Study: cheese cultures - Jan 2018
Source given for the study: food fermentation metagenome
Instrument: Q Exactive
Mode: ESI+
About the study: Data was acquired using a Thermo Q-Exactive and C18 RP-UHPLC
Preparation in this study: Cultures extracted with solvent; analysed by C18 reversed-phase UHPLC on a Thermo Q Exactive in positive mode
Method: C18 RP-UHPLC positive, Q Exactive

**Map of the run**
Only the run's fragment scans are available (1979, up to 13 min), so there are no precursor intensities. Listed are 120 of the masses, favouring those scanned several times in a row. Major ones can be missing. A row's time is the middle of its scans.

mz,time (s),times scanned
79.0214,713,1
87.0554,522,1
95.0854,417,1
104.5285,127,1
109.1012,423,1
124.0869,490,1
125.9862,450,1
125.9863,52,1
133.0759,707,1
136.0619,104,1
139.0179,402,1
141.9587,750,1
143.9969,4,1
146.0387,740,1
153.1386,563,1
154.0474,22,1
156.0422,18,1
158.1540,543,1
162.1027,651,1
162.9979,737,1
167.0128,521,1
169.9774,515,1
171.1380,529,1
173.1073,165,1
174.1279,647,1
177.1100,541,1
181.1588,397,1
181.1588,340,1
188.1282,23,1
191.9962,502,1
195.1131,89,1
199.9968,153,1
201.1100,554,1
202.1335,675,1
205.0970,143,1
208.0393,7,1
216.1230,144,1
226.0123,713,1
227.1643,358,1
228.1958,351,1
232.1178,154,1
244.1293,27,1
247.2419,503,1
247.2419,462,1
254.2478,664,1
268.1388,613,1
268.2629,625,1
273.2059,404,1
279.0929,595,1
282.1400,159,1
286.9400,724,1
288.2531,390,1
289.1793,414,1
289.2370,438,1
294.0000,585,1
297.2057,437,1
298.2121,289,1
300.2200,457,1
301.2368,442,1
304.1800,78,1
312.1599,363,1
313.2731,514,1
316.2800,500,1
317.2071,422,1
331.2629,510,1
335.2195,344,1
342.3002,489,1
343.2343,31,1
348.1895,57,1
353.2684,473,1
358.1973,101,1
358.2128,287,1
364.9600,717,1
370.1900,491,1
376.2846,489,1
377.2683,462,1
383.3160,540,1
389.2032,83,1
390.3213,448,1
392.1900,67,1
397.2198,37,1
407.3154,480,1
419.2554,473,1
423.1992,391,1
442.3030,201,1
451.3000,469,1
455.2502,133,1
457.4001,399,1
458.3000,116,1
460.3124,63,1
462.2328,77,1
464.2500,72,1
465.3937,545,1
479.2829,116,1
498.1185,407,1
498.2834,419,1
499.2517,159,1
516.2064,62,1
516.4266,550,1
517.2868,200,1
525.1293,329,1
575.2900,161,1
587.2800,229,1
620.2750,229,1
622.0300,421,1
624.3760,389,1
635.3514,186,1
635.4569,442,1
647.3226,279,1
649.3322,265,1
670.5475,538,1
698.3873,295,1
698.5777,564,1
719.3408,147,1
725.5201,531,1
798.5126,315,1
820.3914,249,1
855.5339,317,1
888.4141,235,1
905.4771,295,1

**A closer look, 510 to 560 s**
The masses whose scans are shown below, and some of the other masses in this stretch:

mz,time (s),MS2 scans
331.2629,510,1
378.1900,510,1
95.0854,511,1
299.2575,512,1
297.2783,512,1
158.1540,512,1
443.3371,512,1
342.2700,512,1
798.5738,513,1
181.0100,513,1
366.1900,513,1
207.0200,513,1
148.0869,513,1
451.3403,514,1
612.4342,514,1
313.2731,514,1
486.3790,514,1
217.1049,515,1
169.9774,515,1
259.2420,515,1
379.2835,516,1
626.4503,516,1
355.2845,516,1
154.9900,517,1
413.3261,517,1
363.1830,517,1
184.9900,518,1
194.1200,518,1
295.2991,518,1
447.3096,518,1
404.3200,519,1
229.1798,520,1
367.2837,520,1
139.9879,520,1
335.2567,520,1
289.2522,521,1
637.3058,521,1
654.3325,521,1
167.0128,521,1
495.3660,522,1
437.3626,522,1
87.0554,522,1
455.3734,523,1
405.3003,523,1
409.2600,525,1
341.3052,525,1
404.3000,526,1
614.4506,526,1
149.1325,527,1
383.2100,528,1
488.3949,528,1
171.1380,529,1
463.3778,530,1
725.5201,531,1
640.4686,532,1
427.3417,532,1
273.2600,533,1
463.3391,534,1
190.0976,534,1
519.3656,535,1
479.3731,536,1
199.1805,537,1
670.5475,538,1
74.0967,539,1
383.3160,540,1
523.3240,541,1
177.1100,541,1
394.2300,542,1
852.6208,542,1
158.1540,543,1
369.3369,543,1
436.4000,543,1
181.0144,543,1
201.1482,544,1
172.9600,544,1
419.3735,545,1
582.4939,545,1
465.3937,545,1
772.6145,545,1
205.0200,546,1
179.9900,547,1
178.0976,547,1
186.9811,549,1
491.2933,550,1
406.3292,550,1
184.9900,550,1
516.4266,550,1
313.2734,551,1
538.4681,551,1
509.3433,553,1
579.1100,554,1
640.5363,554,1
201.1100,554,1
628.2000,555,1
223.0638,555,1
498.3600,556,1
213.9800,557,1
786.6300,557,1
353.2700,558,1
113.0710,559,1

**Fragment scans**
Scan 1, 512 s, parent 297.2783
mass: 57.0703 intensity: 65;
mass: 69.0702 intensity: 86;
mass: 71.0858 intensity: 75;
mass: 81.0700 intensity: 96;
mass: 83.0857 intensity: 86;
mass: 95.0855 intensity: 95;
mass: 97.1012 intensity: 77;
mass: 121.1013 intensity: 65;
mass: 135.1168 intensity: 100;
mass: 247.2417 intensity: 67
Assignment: A weak lead: FA 18:1 methyl ester, C19H36O2, [M+H]+. Confidence 0.64.
Annotated peaks:
  m/z 57.0703 C4H9+
  m/z 69.0702 C5H9+
  m/z 71.0858 C5H11+
  m/z 81.0700 C6H9+
  m/z 83.0857 C6H11+
  m/z 95.0855 C7H11+
  m/z 97.1012 C7H13+
  m/z 121.1013 C9H13+
  m/z 135.1168 C10H15+
  m/z 247.2417 C18H31+

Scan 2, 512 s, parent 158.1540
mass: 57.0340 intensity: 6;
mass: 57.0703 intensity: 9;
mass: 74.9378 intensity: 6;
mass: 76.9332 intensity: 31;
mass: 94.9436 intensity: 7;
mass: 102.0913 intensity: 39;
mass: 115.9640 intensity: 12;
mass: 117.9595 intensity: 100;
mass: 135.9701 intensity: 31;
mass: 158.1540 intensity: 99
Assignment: Tentative composition C9H20NO+.

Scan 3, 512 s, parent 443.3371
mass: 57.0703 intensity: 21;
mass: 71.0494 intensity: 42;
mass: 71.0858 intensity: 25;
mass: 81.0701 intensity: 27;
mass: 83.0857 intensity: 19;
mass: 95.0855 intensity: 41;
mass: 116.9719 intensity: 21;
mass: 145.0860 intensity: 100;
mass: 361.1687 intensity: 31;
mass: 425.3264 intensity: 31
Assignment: Tentative composition C25H47O6+.
Annotated peaks:
  m/z 57.0703 C4H9+
  m/z 71.0494 C4H7O+
  m/z 71.0858 C5H11+
  m/z 81.0701 C6H9+
  m/z 83.0857 C6H11+
  m/z 95.0855 C7H11+
  m/z 145.0860 C7H13O3+
  m/z 425.3264 C25H45O5+ (loss of H2O)

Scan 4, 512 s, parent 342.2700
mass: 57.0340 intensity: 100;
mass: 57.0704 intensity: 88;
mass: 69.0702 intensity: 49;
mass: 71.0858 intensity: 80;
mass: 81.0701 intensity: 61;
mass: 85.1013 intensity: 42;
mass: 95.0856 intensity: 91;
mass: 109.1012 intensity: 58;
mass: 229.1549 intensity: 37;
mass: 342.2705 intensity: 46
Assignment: By mass alone: 109.1012 C8H13+, 95.0856 C7H11+, 85.1013 C6H13+, 81.0701 C6H9+, 71.0858 C5H11+, 69.0702 C5H9+, 57.0704 C4H9+, 57.0340 C3H5O+.

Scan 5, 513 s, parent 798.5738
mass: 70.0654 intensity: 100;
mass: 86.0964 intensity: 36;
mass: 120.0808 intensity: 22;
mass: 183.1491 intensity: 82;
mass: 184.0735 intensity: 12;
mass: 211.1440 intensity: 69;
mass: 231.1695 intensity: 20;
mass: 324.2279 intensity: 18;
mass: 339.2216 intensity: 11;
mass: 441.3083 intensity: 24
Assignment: By mass alone: 120.0808 C8H10N+, 86.0964 C5H12N+, 70.0654 C4H8N+.

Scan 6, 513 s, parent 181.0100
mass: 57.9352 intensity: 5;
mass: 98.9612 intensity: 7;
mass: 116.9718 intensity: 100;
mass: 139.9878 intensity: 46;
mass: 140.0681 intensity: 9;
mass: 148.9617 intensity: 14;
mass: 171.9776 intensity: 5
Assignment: Likely inorganic or metal-containing ion. Confidence 0.80.

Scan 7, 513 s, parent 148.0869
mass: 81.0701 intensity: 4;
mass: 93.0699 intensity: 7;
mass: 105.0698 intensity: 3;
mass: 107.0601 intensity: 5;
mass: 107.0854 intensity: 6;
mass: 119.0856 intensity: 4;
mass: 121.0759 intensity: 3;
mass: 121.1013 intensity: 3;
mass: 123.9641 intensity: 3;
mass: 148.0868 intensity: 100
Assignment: The ion is C8H10N3+.

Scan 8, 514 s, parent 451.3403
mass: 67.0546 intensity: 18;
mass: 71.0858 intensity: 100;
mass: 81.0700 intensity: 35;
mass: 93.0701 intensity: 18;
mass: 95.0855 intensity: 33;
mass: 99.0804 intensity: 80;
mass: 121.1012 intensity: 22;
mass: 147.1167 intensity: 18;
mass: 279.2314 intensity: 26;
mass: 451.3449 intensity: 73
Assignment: Ranked ion formulas (unconfirmed): C27H47O5+, score 0.56. If C27H47O5+: assigned ions: 279.2314 C18H31O2+, 147.1167 C11H15+, 121.1012 C9H13+, 99.0804 C6H11O+, 95.0855 C7H11+, 93.0701 C7H9+, 81.0700 C6H9+, 71.0858 C5H11+, 67.0546 C5H7+.

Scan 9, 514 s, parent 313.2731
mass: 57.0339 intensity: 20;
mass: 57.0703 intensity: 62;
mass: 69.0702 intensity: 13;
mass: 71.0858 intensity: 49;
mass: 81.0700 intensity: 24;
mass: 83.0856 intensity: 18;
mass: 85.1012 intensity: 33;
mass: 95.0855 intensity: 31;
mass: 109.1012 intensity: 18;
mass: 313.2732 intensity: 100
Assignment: The ion is C19H37O3+. Confidence 1.00. Class: Glycerolipids.
Annotated peaks:
  m/z 57.0339 C3H5O+
  m/z 57.0703 C4H9+
  m/z 69.0702 C5H9+
  m/z 71.0858 C5H11+
  m/z 81.0700 C6H9+
  m/z 83.0856 C6H11+
  m/z 85.1012 C6H13+
  m/z 95.0855 C7H11+
  m/z 109.1012 C8H13+
  m/z 313.2732 C19H37O3+ precursor

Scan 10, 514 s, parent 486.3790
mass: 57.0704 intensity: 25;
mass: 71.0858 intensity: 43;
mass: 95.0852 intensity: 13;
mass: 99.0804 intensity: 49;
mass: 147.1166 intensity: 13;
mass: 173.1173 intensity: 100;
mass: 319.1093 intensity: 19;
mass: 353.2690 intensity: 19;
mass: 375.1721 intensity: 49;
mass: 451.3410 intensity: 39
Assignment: Tentative composition C27H52NO6+. This spectrum alone may not be enough to confirm it. Confidence 0.64.
Annotated peaks:
  m/z 57.0704 C4H9+
  m/z 71.0858 C5H11+
  m/z 95.0852 C7H11+
  m/z 99.0804 C6H11O+
  m/z 147.1166 C11H15+
  m/z 173.1173 C9H17O3+
  m/z 353.2690 C21H37O4+
  m/z 451.3410 C27H47O5+ (loss of H2O + NH3)

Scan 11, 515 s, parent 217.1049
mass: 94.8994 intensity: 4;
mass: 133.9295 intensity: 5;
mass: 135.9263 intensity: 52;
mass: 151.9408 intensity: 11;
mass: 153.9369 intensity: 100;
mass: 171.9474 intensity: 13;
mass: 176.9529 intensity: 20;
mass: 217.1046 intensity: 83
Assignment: Likely inorganic or metal-containing ion. A better scan would help confirm this. Confidence 0.78.

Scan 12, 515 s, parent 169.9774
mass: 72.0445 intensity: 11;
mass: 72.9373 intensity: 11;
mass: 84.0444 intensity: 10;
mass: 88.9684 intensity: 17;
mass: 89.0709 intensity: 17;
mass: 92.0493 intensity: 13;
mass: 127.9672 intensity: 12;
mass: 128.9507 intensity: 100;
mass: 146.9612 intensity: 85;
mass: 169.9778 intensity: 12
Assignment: Likely inorganic or metal-containing ion. Confidence 0.80.

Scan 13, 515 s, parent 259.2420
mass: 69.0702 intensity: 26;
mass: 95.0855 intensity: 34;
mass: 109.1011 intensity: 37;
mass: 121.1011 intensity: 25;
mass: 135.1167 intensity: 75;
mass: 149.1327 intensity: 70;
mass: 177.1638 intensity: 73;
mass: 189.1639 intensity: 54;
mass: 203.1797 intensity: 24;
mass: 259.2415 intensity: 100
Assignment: The ion is C19H31+. Confidence 1.00.
Annotated peaks:
  m/z 69.0702 C5H9+
  m/z 95.0855 C7H11+
  m/z 109.1011 C8H13+
  m/z 121.1011 C9H13+
  m/z 135.1167 C10H15+
  m/z 149.1327 C11H17+
  m/z 177.1638 C13H21+ (loss of C6H10)
  m/z 189.1639 C14H21+ (loss of C5H10)
  m/z 203.1797 C15H23+ (loss of C4H8)
  m/z 259.2415 C19H31+ precursor

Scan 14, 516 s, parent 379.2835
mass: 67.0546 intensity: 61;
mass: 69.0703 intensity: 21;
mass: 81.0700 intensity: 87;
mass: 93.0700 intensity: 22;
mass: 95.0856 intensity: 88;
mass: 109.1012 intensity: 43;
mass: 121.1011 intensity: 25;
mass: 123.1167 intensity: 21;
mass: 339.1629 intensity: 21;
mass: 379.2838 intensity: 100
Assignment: Tentative composition C23H39O4+.
Annotated peaks:
  m/z 67.0546 C5H7+
  m/z 69.0703 C5H9+
  m/z 81.0700 C6H9+
  m/z 93.0700 C7H9+
  m/z 95.0856 C7H11+
  m/z 109.1012 C8H13+
  m/z 121.1011 C9H13+
  m/z 123.1167 C9H15+
  m/z 379.2838 C23H39O4+ precursor

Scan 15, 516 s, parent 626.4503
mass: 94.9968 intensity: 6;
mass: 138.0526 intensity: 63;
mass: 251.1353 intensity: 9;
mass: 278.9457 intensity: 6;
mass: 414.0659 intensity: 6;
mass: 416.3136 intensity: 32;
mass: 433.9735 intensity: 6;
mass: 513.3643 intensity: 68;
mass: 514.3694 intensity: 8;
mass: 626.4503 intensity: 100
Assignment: No annotation.

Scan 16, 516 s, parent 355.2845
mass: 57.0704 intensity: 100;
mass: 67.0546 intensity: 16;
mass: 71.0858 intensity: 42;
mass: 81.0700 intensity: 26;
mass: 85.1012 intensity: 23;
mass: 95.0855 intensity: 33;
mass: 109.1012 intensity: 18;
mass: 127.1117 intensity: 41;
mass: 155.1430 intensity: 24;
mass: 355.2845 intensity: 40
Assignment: The ion is C21H39O4+. Confidence 0.98.
Annotated peaks:
  m/z 57.0704 C4H9+
  m/z 67.0546 C5H7+
  m/z 71.0858 C5H11+
  m/z 81.0700 C6H9+
  m/z 85.1012 C6H13+
  m/z 95.0855 C7H11+
  m/z 109.1012 C8H13+
  m/z 127.1117 C8H15O+
  m/z 155.1430 C10H19O+
  m/z 355.2845 C21H39O4+ precursor

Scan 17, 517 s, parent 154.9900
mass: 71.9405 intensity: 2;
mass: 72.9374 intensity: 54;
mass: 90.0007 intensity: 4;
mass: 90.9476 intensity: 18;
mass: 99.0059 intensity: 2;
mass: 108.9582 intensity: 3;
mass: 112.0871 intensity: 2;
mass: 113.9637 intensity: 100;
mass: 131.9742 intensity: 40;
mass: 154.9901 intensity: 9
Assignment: Likely inorganic or metal-containing ion. Confidence 0.80.

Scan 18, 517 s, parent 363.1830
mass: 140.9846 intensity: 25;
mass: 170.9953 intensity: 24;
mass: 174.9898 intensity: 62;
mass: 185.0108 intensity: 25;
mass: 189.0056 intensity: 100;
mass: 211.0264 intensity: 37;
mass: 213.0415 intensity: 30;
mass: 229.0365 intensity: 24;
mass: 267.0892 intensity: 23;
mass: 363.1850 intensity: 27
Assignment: Likely metal adduct ion. Confidence 0.92.

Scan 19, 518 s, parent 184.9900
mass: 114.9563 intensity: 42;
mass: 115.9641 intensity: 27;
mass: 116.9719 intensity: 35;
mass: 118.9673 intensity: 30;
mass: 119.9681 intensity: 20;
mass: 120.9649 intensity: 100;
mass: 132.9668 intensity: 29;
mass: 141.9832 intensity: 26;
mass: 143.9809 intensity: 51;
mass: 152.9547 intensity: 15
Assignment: Likely inorganic or metal-containing ion. Confidence 0.80.

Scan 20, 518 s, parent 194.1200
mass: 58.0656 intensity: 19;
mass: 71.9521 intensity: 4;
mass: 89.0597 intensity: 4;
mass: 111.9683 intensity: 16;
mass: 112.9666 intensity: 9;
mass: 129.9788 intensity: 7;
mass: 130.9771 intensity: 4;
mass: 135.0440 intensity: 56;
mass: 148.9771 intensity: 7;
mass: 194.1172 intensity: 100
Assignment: Ion C11H16NO2+, likely [M+H]+ of C11H15NO2; structure open. Confidence 0.82.
Annotated peaks:
  m/z 58.0656 C3H8N+
  m/z 135.0440 C8H7O2+ (loss of C3H9N)
  m/z 194.1172 C11H16NO2+ precursor

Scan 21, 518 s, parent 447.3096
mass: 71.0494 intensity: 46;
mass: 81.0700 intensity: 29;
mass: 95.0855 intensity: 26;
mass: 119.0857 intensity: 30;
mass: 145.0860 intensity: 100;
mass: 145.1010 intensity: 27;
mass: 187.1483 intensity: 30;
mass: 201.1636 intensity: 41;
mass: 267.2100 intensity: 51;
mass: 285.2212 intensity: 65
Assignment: Tentative composition C27H43O5+.
Annotated peaks:
  m/z 71.0494 C4H7O+
  m/z 81.0700 C6H9+
  m/z 95.0855 C7H11+
  m/z 119.0857 C9H11+
  m/z 145.0860 C7H13O3+
  m/z 145.1010 C11H13+
  m/z 187.1483 C14H19+
  m/z 201.1636 C15H21+
  m/z 267.2100 C20H27+
  m/z 285.2212 C20H29O+

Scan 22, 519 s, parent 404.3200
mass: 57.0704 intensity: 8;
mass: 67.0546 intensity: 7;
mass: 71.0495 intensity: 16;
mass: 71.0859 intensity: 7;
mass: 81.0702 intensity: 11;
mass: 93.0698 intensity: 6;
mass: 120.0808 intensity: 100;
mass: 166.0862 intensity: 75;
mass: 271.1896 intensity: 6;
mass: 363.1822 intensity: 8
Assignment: By mass alone: 120.0808 C8H10N+, 93.0698 C7H9+, 81.0702 C6H9+, 71.0859 C5H11+, 71.0495 C4H7O+, 67.0546 C5H7+, 57.0704 C4H9+. Ranked ion formulas (unconfirmed): C22H46NO3S+, score 0.33. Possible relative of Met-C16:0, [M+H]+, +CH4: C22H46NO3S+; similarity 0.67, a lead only.

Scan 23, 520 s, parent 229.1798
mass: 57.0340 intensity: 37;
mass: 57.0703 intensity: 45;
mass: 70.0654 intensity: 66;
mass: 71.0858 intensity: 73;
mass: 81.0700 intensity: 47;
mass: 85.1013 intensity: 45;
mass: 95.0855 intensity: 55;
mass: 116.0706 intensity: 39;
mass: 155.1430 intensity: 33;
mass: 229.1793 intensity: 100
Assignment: By mass alone: 155.1430 C10H19O+, 95.0855 C7H11+, 85.1013 C6H13+, 81.0700 C6H9+, 71.0858 C5H11+, 57.0703 C4H9+, 57.0340 C3H5O+.

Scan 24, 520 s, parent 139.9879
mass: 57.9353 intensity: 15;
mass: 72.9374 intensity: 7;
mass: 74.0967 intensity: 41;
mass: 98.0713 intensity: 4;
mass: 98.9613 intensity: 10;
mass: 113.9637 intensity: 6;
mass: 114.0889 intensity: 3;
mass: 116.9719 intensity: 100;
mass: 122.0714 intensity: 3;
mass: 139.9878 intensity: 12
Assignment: Likely inorganic or metal-containing ion. A better scan would help confirm this. Confidence 0.78.

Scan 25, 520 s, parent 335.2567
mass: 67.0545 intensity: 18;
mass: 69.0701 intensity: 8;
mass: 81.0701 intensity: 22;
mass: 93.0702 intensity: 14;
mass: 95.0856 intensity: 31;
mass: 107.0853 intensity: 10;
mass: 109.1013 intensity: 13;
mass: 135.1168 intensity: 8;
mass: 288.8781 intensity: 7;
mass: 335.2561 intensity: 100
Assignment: By mass alone: 135.1168 C10H15+, 109.1013 C8H13+, 107.0853 C8H11+, 95.0856 C7H11+, 93.0702 C7H9+, 81.0701 C6H9+, 69.0701 C5H9+, 67.0545 C5H7+. Ranked ion formulas (unconfirmed): C21H35O3+, score 0.39.

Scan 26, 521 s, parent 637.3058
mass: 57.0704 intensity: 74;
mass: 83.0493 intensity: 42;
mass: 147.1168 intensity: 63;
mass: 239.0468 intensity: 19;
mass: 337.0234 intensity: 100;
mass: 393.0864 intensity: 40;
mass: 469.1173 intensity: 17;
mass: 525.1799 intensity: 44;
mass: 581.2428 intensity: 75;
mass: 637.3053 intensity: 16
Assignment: Tentative composition C33H51O8P2+. Confidence 0.66.
Annotated peaks:
  m/z 57.0704 C4H9+
  m/z 83.0493 C5H7O+
  m/z 147.1168 C11H15+
  m/z 239.0468 C11H12O4P+
  m/z 337.0234 C11H15O8P2+
  m/z 393.0864 C15H23O8P2+
  m/z 469.1173 C21H27O8P2+
  m/z 525.1799 C25H35O8P2+
  m/z 581.2428 C29H43O8P2+ (loss of C4H8)
  m/z 637.3053 C33H51O8P2+ precursor
Ranked candidates for C33H50O8P2 [M+H]+:
  0.49 CC(C)(C)c1ccc(OP2(=O)OCC3(CO2)COP(=O)(Oc2ccc(C(C)(C)C)cc2C(C)(C)C)OC3)c(C(C)(C)C)c1
  0.51 other

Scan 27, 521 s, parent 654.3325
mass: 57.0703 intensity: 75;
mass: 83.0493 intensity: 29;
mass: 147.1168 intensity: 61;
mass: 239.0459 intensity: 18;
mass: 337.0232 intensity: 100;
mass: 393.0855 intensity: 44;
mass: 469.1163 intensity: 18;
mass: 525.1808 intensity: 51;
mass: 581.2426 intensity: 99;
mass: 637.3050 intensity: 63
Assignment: Ion C33H54NO8P2+, likely [M+NH4]+ of C33H50O8P2; structure open. Confidence 0.70.
Annotated peaks:
  m/z 57.0703 C4H9+
  m/z 83.0493 C5H7O+
  m/z 147.1168 C11H15+
  m/z 239.0459 C11H12O4P+
  m/z 337.0232 C11H15O8P2+
  m/z 393.0855 C15H23O8P2+
  m/z 469.1163 C21H27O8P2+
  m/z 525.1808 C25H35O8P2+
  m/z 581.2426 C29H43O8P2+ (loss of C4H11N)
  m/z 637.3050 C33H51O8P2+ (loss of NH3)
Ranked candidates for C33H50O8P2 [M+NH4]+:
  0.51 CC(C)(C)c1ccc(OP2(=O)OCC3(CO2)COP(=O)(Oc2ccc(C(C)(C)C)cc2C(C)(C)C)OC3)c(C(C)(C)C)c1
  0.49 other

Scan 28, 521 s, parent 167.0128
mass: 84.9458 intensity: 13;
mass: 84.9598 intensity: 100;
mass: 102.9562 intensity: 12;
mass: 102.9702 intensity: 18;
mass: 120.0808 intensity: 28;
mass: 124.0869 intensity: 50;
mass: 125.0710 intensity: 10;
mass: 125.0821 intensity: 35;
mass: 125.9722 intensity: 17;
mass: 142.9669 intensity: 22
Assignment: Not annotated.

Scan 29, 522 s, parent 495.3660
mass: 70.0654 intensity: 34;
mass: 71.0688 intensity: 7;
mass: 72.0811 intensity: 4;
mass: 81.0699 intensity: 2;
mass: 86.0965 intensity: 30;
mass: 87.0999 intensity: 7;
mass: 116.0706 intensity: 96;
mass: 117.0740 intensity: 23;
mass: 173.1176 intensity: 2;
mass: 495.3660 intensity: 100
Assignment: By mass alone: 116.0706 C5H10NO2+, 86.0965 C5H12N+, 70.0654 C4H8N+.

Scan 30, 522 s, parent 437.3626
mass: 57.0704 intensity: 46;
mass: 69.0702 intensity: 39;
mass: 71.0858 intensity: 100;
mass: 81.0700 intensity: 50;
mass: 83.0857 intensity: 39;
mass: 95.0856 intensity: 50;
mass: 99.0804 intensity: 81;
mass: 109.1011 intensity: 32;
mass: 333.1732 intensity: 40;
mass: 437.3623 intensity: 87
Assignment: Tentative composition C27H49O4+.
Annotated peaks:
  m/z 57.0704 C4H9+
  m/z 69.0702 C5H9+
  m/z 71.0858 C5H11+
  m/z 81.0700 C6H9+
  m/z 83.0857 C6H11+
  m/z 95.0856 C7H11+
  m/z 99.0804 C6H11O+
  m/z 109.1011 C8H13+
  m/z 437.3623 C27H49O4+ precursor

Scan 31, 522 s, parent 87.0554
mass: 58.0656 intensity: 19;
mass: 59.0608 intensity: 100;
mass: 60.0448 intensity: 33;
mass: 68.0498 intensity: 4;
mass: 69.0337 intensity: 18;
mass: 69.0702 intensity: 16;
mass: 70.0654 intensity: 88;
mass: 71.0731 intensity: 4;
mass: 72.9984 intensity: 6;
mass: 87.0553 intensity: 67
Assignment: Ion C3H7N2O+, likely [M+H]+ of C3H6N2O; structure open.

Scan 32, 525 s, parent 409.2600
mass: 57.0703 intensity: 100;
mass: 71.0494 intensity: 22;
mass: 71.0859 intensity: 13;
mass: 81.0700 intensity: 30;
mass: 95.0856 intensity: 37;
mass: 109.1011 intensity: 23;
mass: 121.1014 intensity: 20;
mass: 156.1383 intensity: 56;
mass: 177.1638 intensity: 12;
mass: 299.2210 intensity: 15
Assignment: Ranked ion formulas (unconfirmed): C24H33N4O2+, score 0.54. Top candidate: [M+H]+ of C24H32N4O2. If C24H33N4O2+: assigned ions: 177.1638 C13H21+, 156.1383 C9H18NO+, 121.1014 C9H13+, 109.1011 C8H13+, 95.0856 C7H11+, 81.0700 C6H9+, 71.0859 C5H11+, 71.0494 C4H7O+, 57.0703 C4H9+.

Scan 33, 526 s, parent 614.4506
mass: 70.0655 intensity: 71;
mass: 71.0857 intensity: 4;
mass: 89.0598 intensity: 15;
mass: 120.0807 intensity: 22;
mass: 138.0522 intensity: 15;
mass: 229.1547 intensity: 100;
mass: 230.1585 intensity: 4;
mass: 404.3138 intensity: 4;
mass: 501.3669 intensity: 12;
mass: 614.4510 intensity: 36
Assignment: By mass alone: 120.0807 C8H10N+, 89.0598 C4H9O2+, 70.0655 C4H8N+.

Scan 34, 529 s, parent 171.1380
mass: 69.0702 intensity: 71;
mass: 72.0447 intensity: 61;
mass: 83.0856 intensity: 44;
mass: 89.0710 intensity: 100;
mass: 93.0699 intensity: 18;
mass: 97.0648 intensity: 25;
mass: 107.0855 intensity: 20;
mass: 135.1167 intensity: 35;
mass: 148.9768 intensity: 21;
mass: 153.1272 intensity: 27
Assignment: Ion C10H19O2+, likely [M+H]+ of C10H18O2; structure open. Confidence 0.93.
Annotated peaks:
  m/z 69.0702 C5H9+
  m/z 83.0856 C6H11+ (loss of C4H8O2)
  m/z 93.0699 C7H9+
  m/z 97.0648 C6H9O+ (loss of C4H10O)
  m/z 107.0855 C8H11+
  m/z 135.1167 C10H15+ (loss of 2 H2O)
  m/z 153.1272 C10H17O+ (loss of H2O)
Ranked candidates for C10H18O2 [M+H]+:
  0.11 3-hexenyl butyrate, CCC=CCCOC(=O)CCC
  0.10 delta-Decalactone, CCCCCC1CCCC(=O)O1
  0.06 Citronellic acid, CC(C)=CCCC(C)CC(=O)O
  0.04 3Z-Hexenyl isobutyrate, CCC=CCCOC(=O)C(C)C
  0.69 other

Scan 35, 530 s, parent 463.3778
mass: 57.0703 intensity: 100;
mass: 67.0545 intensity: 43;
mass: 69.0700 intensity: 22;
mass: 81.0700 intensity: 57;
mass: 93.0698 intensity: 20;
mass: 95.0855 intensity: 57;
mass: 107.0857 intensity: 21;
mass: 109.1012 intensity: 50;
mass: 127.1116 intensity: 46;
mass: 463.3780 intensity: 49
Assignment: Tentative composition C29H51O4+. This spectrum alone may not be enough to confirm it. Confidence 0.63.
Annotated peaks:
  m/z 57.0703 C4H9+
  m/z 67.0545 C5H7+
  m/z 69.0700 C5H9+
  m/z 81.0700 C6H9+
  m/z 93.0698 C7H9+
  m/z 95.0855 C7H11+
  m/z 107.0857 C8H11+
  m/z 109.1012 C8H13+
  m/z 127.1116 C8H15O+
  m/z 463.3780 C29H51O4+ precursor

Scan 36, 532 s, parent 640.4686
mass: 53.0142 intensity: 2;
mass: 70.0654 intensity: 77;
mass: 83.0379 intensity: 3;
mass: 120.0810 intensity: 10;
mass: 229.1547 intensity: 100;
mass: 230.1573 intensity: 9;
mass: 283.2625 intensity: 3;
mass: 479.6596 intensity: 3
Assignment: By mass alone: 120.0810 C8H10N+, 70.0654 C4H8N+. Ranked ion formulas (unconfirmed): C38H62N3O5+, score 0.25.

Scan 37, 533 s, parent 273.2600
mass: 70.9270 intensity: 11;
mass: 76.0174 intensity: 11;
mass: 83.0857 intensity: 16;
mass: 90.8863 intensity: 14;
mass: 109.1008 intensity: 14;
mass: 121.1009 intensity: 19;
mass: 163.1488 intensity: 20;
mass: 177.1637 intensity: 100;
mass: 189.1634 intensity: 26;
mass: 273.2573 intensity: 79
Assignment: By mass alone: 163.1488 C12H19+.

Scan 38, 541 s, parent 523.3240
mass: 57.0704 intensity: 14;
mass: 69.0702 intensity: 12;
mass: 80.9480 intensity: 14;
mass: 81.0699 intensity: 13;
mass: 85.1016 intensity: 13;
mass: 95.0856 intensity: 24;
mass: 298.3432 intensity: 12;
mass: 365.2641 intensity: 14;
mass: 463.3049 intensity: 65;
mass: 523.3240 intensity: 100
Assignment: Tentative composition C27H48NaO8+. Confidence 0.57.
Annotated peaks:
  m/z 57.0704 C4H9+
  m/z 69.0702 C5H9+
  m/z 81.0699 C6H9+
  m/z 85.1016 C6H13+
  m/z 95.0856 C7H11+
  m/z 523.3240 C27H48NaO8+ precursor
Ranked candidates for C27H48O8 [M+Na]+:
  0.13 2,3-diacetyloxypropyl 12-acetyloxyoctadecanoate, CCCCCCC(CCCCCCCCCCC(=O)OCC(COC(C)=O)OC(C)=O)OC(C)=O
  0.87 other

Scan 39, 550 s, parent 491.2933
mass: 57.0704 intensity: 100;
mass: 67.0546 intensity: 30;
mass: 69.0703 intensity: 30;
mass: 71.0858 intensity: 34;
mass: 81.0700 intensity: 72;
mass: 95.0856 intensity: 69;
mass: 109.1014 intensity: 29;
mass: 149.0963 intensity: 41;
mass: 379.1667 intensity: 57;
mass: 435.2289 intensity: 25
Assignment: By mass alone: 149.0963 C10H13O+, 109.1014 C8H13+, 95.0856 C7H11+, 81.0700 C6H9+, 71.0858 C5H11+, 69.0703 C5H9+, 67.0546 C5H7+, 57.0704 C4H9+.

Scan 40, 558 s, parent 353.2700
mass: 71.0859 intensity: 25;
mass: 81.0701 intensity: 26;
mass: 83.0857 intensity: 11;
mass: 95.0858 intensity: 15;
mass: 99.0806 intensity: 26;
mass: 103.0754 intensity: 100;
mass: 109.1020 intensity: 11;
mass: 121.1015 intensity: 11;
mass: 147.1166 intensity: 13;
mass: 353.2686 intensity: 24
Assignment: Tentative composition C21H37O4+. This spectrum alone may not be enough to confirm it. Confidence 0.55.
Annotated peaks:
  m/z 71.0859 C5H11+
  m/z 81.0701 C6H9+
  m/z 83.0857 C6H11+
  m/z 95.0858 C7H11+
  m/z 99.0806 C6H11O+
  m/z 103.0754 C5H11O2+
  m/z 109.1020 C8H13+
  m/z 121.1015 C9H13+
  m/z 147.1166 C11H15+
  m/z 353.2686 C21H37O4+ precursor

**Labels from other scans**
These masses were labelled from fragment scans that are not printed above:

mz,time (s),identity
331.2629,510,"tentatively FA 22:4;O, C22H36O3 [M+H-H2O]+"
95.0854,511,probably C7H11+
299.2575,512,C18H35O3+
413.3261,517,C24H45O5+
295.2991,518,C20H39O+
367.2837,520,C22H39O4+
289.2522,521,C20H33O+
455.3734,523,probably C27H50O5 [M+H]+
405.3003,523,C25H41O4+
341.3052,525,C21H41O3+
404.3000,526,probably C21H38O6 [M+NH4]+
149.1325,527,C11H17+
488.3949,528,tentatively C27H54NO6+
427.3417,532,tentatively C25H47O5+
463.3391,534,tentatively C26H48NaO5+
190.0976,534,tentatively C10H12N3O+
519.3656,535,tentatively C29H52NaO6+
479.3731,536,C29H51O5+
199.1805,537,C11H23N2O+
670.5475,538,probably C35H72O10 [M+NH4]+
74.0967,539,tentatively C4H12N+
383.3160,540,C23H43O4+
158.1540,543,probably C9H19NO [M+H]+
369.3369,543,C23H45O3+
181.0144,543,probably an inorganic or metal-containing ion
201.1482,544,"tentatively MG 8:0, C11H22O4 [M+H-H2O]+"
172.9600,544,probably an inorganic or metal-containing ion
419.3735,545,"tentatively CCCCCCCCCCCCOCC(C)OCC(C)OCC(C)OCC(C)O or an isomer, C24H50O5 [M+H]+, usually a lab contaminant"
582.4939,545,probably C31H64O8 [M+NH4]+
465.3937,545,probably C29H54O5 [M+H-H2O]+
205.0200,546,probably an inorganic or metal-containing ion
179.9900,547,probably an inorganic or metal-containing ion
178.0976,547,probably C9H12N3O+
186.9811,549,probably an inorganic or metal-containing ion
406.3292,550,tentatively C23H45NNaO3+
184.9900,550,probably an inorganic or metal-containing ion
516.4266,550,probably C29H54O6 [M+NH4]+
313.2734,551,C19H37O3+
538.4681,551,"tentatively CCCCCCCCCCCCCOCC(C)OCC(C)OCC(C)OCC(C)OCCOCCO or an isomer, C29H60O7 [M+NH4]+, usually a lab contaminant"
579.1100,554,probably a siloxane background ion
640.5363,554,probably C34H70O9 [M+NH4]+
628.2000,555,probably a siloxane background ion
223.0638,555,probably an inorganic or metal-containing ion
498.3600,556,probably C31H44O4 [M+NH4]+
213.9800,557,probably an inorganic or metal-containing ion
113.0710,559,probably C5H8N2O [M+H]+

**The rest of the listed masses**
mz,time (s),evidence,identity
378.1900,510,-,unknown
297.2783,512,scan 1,"tentatively FA 18:1 methyl ester, C19H36O2 [M+H]+"
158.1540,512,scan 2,tentatively C9H20NO+
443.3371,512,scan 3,tentatively C25H47O6+
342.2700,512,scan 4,unknown
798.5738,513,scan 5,unknown
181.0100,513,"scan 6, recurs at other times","probably an inorganic or metal-containing ion (perhaps background, or a peak's tail)"
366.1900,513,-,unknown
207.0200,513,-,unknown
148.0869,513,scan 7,probably C8H10N3+
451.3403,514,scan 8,unknown
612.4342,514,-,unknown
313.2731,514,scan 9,C19H37O3+
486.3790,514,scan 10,tentatively C27H52NO6+
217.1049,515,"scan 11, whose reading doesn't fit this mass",unknown
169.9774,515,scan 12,probably an inorganic or metal-containing ion
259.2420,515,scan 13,C19H31+
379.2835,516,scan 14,tentatively C23H39O4+
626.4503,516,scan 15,unknown
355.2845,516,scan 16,C21H39O4+
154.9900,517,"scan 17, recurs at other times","probably an inorganic or metal-containing ion (perhaps background, or a peak's tail)"
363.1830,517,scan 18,probably a metal adduct ion
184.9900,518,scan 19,probably an inorganic or metal-containing ion
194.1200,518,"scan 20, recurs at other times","probably C11H15NO2 [M+H]+ (perhaps background, or a peak's tail)"
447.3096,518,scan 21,tentatively C27H43O5+
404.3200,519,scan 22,unknown
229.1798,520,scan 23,unknown
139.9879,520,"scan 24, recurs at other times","probably an inorganic or metal-containing ion (perhaps background, or a peak's tail)"
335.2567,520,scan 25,unknown
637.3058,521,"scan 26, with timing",probably [M+H]+ of the molecule that gives 654.3325 (C33H50O8P2)
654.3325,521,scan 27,probably C33H50O8P2 [M+NH4]+
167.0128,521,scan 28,unknown
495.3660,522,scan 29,unknown
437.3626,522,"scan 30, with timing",probably [M+H-H2O]+ of the molecule that gives 455.3734 (C27H50O5)
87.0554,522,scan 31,probably C3H6N2O [M+H]+
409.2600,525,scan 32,unknown
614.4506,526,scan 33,unknown
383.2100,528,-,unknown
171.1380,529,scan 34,probably C10H18O2 [M+H]+
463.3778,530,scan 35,tentatively C29H51O4+
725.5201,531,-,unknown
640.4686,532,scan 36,unknown
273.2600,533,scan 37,unknown
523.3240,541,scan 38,tentatively C27H48NaO8+
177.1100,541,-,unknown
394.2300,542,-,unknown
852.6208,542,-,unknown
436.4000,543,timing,"probably [M+NH4]+ of the molecule that gives 419.3735 (tentatively CCCCCCCCCCCCOCC(C)OCC(C)OCC(C)OCC(C)O or an isomer), usually a lab contaminant"
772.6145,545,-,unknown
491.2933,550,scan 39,unknown
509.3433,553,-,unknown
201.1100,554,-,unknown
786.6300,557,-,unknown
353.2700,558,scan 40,tentatively C21H37O4+

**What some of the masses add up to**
- At 521 s, 2 masses probably come from one molecule, C33H50O8P2: 654.3325 [M+NH4]+ and 637.3058 [M+H]+.
- At 523 s, 2 masses probably come from one molecule, C27H50O5: 455.3734 [M+H]+ and 437.3626 [M+H-H2O]+.
- At 545 s, 2 masses probably come from one molecule, tentatively CCCCCCCCCCCCOCC(C)OCC(C)OCC(C)OCC(C)O or an isomer (C24H50O5), usually a lab contaminant: 419.3735 [M+H]+ and 436.4000 [M+NH4]+.